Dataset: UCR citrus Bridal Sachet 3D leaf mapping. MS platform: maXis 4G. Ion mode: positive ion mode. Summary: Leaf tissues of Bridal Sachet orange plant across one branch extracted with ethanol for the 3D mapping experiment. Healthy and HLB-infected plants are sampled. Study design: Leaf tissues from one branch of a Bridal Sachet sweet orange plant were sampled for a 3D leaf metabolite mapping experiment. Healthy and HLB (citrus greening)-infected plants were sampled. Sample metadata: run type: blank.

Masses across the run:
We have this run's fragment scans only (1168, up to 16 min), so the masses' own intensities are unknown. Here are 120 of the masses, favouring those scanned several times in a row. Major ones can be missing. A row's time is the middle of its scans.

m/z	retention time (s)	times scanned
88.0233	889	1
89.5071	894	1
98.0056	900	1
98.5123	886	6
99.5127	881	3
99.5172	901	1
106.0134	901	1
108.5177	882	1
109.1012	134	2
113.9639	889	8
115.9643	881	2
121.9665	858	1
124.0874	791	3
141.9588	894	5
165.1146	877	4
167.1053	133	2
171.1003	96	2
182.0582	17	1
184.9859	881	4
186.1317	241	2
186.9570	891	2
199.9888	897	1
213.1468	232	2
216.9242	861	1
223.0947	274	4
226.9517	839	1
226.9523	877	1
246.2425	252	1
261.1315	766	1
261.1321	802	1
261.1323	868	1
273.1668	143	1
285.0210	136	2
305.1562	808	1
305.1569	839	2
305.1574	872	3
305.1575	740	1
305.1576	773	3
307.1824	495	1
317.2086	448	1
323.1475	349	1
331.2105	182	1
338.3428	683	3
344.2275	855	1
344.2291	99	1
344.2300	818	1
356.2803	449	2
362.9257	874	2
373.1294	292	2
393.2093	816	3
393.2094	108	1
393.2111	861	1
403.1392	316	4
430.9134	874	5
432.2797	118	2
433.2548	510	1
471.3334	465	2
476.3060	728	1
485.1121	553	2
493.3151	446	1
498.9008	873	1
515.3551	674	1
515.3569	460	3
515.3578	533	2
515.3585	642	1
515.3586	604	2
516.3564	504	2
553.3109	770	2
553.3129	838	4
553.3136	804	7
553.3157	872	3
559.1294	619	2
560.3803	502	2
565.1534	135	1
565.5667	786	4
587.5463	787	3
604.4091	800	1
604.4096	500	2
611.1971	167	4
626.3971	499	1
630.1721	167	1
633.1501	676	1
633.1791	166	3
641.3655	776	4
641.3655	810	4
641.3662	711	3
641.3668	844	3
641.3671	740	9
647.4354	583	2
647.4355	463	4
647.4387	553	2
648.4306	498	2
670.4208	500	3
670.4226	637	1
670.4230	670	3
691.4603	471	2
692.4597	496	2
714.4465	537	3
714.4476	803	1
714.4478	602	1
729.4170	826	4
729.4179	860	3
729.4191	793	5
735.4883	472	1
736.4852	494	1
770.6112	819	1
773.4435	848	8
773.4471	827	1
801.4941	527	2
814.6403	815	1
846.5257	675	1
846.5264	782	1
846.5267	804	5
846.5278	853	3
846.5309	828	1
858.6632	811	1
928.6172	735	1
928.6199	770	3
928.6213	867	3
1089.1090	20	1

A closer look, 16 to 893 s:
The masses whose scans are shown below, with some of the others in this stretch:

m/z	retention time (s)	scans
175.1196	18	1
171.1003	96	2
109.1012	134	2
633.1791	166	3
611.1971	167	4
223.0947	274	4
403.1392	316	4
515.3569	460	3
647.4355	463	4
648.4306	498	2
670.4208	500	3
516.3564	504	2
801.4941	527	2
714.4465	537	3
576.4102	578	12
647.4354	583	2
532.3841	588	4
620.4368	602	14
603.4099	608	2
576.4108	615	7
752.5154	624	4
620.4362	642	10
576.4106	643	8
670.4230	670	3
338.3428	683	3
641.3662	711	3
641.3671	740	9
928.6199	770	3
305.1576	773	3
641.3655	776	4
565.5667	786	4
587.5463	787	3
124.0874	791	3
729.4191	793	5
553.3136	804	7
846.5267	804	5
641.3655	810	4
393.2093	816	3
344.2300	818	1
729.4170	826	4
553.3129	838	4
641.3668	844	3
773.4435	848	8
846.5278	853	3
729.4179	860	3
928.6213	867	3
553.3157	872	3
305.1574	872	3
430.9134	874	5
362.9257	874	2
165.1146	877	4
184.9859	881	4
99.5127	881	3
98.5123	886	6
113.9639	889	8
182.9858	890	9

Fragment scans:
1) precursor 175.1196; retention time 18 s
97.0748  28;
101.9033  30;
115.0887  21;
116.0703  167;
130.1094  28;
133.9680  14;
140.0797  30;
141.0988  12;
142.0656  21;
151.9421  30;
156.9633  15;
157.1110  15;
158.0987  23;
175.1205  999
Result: By mass alone: 116.0703 C5H10NO2+. Formula candidates: C6H15N4O2+ 0.15.

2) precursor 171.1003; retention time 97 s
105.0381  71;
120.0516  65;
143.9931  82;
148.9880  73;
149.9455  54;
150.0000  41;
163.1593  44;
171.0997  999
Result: Ion formula probably C7H16NaO3+. This ion alone may not settle the call.

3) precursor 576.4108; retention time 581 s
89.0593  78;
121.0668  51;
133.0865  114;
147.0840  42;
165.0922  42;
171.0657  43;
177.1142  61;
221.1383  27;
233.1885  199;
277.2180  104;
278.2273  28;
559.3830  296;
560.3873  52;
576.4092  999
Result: The ion is C30H58NO9+. Estimated probability 1.00.
Annotated peaks:
  576.4092: precursor
  559.3830: C30H55O9+ (loss of NH3)
  221.1383: C10H21O5+
  171.0657: C8H11O4+
  89.0593: C4H9O2+

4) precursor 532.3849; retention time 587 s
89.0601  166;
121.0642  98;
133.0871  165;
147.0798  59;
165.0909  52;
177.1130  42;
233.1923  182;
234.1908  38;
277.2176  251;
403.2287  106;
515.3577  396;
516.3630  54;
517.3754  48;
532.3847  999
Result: The ion is C28H54NO8+. Estimated probability 1.00. Class: Benzene and substituted derivatives.
Annotated peaks:
  532.3847: precursor
  515.3577: C28H51O8+ (loss of NH3)
  403.2287: C20H35O8+ (loss of C8H19N)
  147.0798: C10H11O+
  121.0642: C8H9O+

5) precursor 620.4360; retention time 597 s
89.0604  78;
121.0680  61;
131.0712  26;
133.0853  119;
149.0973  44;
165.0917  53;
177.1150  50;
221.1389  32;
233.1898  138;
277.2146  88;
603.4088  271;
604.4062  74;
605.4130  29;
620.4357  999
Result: The ion is C32H62NO10+. Estimated probability 0.99.
Annotated peaks:
  620.4357: precursor
  604.4062: C31H58NO10+ (loss of CH4)
  603.4088: C32H59O10+ (loss of NH3)
  221.1389: C10H21O5+
  131.0712: C6H11O3+
  89.0604: C4H9O2+

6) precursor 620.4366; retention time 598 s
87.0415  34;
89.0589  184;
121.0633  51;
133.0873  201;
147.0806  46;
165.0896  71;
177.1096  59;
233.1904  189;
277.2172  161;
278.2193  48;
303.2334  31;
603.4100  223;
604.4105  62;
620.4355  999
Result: The ion is C32H62NO10+. Estimated probability 0.99.
Annotated peaks:
  620.4355: precursor
  603.4100: C32H59O10+ (loss of NH3)
  303.2334: C20H31O2+
  147.0806: C10H11O+
  121.0633: C8H9O+
  89.0589: C4H9O2+

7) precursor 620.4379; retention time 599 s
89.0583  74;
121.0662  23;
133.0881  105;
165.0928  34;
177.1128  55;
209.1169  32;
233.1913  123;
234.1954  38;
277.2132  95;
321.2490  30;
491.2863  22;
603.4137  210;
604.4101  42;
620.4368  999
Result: The ion is C32H62NO10+. Estimated probability 0.99.
Annotated peaks:
  620.4368: precursor
  603.4137: C32H59O10+ (loss of NH3)
  491.2863: C24H43O10+ (loss of C8H19N)
  209.1169: C12H17O3+
  177.1128: C8H17O4+
  89.0583: C4H9O2+

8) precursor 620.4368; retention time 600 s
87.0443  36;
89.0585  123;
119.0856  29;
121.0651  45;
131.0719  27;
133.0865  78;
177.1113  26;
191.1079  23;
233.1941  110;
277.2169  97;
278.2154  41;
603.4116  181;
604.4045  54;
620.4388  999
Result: The ion is C32H62NO10+. Estimated probability 0.99.
Annotated peaks:
  620.4388: precursor
  604.4045: C31H58NO10+ (loss of CH4)
  603.4116: C32H59O10+ (loss of NH3)
  177.1113: C8H17O4+
  121.0651: C8H9O+
  119.0856: C9H11+
  89.0585: C4H9O2+
  87.0443: C4H7O2+

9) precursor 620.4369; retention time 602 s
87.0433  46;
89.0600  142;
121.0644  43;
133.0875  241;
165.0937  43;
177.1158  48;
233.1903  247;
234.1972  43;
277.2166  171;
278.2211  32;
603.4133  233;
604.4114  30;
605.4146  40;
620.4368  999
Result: The ion is C32H62NO10+. Estimated probability 0.99.
Annotated peaks:
  620.4368: precursor
  603.4133: C32H59O10+ (loss of NH3)
  121.0644: C8H9O+
  89.0600: C4H9O2+
  87.0433: C4H7O2+

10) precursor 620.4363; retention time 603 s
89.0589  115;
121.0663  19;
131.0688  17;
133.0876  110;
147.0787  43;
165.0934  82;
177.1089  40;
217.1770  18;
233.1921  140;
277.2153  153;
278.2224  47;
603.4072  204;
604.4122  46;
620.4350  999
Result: The ion is C32H62NO10+. Estimated probability 0.99. Class: Benzene and substituted derivatives.
Annotated peaks:
  620.4350: precursor
  603.4072: C32H59O10+ (loss of NH3)
  217.1770: C12H25O3+
  147.0787: C10H11O+
  131.0688: C6H11O3+
  89.0589: C4H9O2+

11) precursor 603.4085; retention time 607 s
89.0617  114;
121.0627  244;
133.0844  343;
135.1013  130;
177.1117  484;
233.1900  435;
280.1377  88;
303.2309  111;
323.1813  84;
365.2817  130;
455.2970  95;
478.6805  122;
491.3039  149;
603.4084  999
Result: The ion is C32H59O10+. This ion alone may not settle the call. Estimated probability 0.96.
Annotated peaks:
  603.4084: precursor
  455.2970: C25H43O7+ (loss of C7H16O3)
  303.2309: C20H31O2+
  177.1117: C8H17O4+
  135.1013: C6H15O3+

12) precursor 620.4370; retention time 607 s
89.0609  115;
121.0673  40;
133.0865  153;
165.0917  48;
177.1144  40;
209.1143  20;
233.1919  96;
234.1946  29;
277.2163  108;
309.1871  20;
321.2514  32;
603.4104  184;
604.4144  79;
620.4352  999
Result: The ion is C32H62NO10+. Estimated probability 0.99.
Annotated peaks:
  620.4352: precursor
  603.4104: C32H59O10+ (loss of NH3)
  309.1871: C14H29O7+
  89.0609: C4H9O2+

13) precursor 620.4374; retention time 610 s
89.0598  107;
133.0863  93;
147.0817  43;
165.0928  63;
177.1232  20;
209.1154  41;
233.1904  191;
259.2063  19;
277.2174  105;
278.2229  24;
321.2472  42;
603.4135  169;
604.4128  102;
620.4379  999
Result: The ion is C32H62NO10+. Estimated probability 0.99.
Annotated peaks:
  620.4379: precursor
  603.4135: C32H59O10+ (loss of NH3)
  259.2063: C18H27O+
  209.1154: C12H17O3+
  89.0598: C4H9O2+

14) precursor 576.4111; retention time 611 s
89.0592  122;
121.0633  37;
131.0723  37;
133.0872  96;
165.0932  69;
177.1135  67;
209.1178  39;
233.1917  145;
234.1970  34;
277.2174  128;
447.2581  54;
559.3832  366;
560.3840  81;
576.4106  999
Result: The ion is C30H58NO9+. Estimated probability 0.99. Class: Benzene and substituted derivatives.
Annotated peaks:
  576.4106: precursor
  559.3832: C30H55O9+ (loss of NH3)
  447.2581: C22H39O9+ (loss of C8H19N)
  209.1178: C12H17O3+
  121.0633: C8H9O+
  89.0592: C4H9O2+

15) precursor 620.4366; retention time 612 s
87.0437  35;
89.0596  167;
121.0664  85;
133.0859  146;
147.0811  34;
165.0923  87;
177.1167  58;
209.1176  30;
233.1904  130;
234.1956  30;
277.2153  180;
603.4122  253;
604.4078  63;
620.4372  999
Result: The ion is C32H62NO10+. Estimated probability 0.97.
Annotated peaks:
  620.4372: precursor
  604.4078: C31H58NO10+ (loss of CH4)
  603.4122: C32H59O10+ (loss of NH3)
  209.1176: C12H17O3+
  147.0811: C10H11O+
  89.0596: C4H9O2+
  87.0437: C4H7O2+

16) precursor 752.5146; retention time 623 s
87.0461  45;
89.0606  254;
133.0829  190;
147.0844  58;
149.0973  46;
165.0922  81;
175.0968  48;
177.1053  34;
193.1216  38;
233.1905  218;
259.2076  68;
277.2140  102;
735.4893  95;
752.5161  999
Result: Likely formula C38H70O13 ([M+NH4]+, ion C38H74NO13+). Estimated probability 0.93.
Annotated peaks:
  752.5161: precursor
  735.4893: C38H71O13+ (loss of NH3)
  193.1216: C12H17O2+
  175.0968: C8H15O4+
  89.0606: C4H9O2+
Possible structures for C38H70O13 [M+NH4]+ (probability):
  CC(C)(C)CC(C)(C)c1ccc(OCCOCCOCCOCCOCCOCCOCCOCCOCCOCCOCCOCCO)cc1 55%
  CCCCCCCCc1ccc(OCCOCCOCCOCCOCCOCCOCCOCCOCCOCCOCCOCCO)cc1 8%
  something else 37%

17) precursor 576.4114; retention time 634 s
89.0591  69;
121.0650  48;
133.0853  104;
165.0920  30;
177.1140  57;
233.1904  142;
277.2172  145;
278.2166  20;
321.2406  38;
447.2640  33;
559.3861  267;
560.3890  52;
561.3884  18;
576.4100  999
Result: The ion is C30H58NO9+. Estimated probability 1.00.
Annotated peaks:
  576.4100: precursor
  559.3861: C30H55O9+ (loss of NH3)
  121.0650: C8H9O+
  89.0591: C4H9O2+

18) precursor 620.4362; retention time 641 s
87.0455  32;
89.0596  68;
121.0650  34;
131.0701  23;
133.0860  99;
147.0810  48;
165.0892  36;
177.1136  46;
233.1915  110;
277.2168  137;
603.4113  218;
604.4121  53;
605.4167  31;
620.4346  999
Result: The ion is C32H62NO10+. Estimated probability 0.99. Class: Benzene and substituted derivatives.
Annotated peaks:
  620.4346: precursor
  603.4113: C32H59O10+ (loss of NH3)
  147.0810: C10H11O+
  131.0701: C6H11O3+
  121.0650: C8H9O+
  89.0596: C4H9O2+

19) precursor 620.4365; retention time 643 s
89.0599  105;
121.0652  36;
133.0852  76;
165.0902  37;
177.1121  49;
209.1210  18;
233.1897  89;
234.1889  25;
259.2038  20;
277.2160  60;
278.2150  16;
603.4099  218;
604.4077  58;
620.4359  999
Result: The ion is C32H62NO10+. Estimated probability 0.99.
Annotated peaks:
  620.4359: precursor
  604.4077: C31H58NO10+ (loss of CH4)
  603.4099: C32H59O10+ (loss of NH3)
  259.2038: C18H27O+
  177.1121: C8H17O4+
  121.0652: C8H9O+
  89.0599: C4H9O2+

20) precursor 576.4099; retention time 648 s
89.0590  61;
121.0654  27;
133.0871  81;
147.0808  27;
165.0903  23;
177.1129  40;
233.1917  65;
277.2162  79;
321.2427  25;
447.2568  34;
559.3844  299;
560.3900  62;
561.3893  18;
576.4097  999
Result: The ion is C30H58NO9+. Estimated probability 1.00. Class: Benzene and substituted derivatives.
Annotated peaks:
  576.4097: precursor
  559.3844: C30H55O9+ (loss of NH3)
  447.2568: C22H39O9+ (loss of C8H19N)
  177.1129: C8H17O4+
  147.0808: C10H11O+
  121.0654: C8H9O+
  89.0590: C4H9O2+

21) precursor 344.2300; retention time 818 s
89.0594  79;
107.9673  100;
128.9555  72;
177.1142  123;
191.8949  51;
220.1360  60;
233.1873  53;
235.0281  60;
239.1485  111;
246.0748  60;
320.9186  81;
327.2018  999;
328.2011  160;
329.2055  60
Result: [M+NH4]+ of C14H30O8, probably heptaethylene glycol, OCCOCCOCCOCCOCCOCCOCCO. A better scan would help confirm this. Estimated probability 0.89.
Annotated peaks:
  327.2018: C14H31O8+ (loss of NH3)
  239.1485: C10H23O6+ (*OCCOCCOCCOCCOCCO)
  89.0594: C4H9O2+ (*CCOCCO)
Possible structures for C14H30O8 [M+NH4]+ (probability):
  heptaethylene glycol, OCCOCCOCCOCCOCCOCCOCCO 89%
  something else 11%

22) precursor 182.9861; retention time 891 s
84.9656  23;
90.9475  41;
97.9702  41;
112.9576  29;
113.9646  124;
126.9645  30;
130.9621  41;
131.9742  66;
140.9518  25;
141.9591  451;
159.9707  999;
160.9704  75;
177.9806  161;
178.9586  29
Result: Reads as inorganic or metal-containing ion. Estimated probability 0.80.

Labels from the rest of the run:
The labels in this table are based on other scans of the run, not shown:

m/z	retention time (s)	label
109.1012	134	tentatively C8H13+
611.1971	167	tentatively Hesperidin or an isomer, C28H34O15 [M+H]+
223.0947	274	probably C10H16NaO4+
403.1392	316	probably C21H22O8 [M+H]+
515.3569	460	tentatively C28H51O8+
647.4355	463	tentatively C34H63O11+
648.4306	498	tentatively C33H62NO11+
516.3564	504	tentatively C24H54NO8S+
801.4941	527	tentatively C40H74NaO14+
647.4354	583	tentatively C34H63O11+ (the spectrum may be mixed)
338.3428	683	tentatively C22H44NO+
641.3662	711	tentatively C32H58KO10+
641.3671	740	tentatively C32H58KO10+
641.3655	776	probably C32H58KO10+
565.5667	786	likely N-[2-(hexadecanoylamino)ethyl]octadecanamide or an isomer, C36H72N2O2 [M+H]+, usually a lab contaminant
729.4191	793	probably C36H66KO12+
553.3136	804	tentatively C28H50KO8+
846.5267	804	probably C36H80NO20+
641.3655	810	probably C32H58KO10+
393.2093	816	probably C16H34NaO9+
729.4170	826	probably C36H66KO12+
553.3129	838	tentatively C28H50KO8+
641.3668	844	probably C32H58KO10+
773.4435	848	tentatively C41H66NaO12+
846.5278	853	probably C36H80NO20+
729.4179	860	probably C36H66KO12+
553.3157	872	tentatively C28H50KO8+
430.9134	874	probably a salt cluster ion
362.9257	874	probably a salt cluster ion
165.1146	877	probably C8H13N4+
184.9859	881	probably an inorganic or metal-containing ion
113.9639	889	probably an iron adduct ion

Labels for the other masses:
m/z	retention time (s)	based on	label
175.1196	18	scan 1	unassigned
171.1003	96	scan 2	tentatively C7H16NaO3+
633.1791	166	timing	probably [M+Na]+ of the molecule that gives 611.1971 (tentatively Hesperidin or an isomer)
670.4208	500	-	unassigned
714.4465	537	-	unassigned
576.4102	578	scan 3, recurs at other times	C30H58NO9+ (perhaps background, or a peak's tail)
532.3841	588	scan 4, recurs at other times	C28H54NO8+ (perhaps background, or a peak's tail)
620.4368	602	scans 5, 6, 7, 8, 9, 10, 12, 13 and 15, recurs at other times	C32H62NO10+ (perhaps background, or a peak's tail)
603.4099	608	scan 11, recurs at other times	probably C32H59O10+ (perhaps background, or a peak's tail)
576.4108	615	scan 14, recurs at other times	C30H58NO9+ (perhaps background, or a peak's tail)
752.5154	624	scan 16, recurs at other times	probably C38H70O13 [M+NH4]+ (perhaps background, or a peak's tail)
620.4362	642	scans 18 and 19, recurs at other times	C32H62NO10+ (perhaps background, or a peak's tail)
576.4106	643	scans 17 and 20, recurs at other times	C30H58NO9+ (perhaps background, or a peak's tail)
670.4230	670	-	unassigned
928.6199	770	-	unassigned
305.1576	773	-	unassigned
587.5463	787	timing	probably [M+Na]+ of the molecule that gives 565.5667 (likely N-[2-(hexadecanoylamino)ethyl]octadecanamide or an isomer), usually a lab contaminant
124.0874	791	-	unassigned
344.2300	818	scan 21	likely heptaethylene glycol, C14H30O8 [M+NH4]+, usually a lab contaminant
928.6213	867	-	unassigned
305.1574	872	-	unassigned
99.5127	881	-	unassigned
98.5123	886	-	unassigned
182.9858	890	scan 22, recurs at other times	probably an inorganic or metal-containing ion (perhaps background, or a peak's tail)

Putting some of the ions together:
- At 167 s, 2 masses probably come from one molecule, tentatively Hesperidin or an isomer (C28H34O15): 611.1971 [M+H]+ and 633.1791 [M+Na]+.
- At 786 s, 2 masses probably come from one molecule, likely N-[2-(hexadecanoylamino)ethyl]octadecanamide or an isomer (C36H72N2O2), usually a lab contaminant: 565.5667 [M+H]+ and 587.5463 [M+Na]+.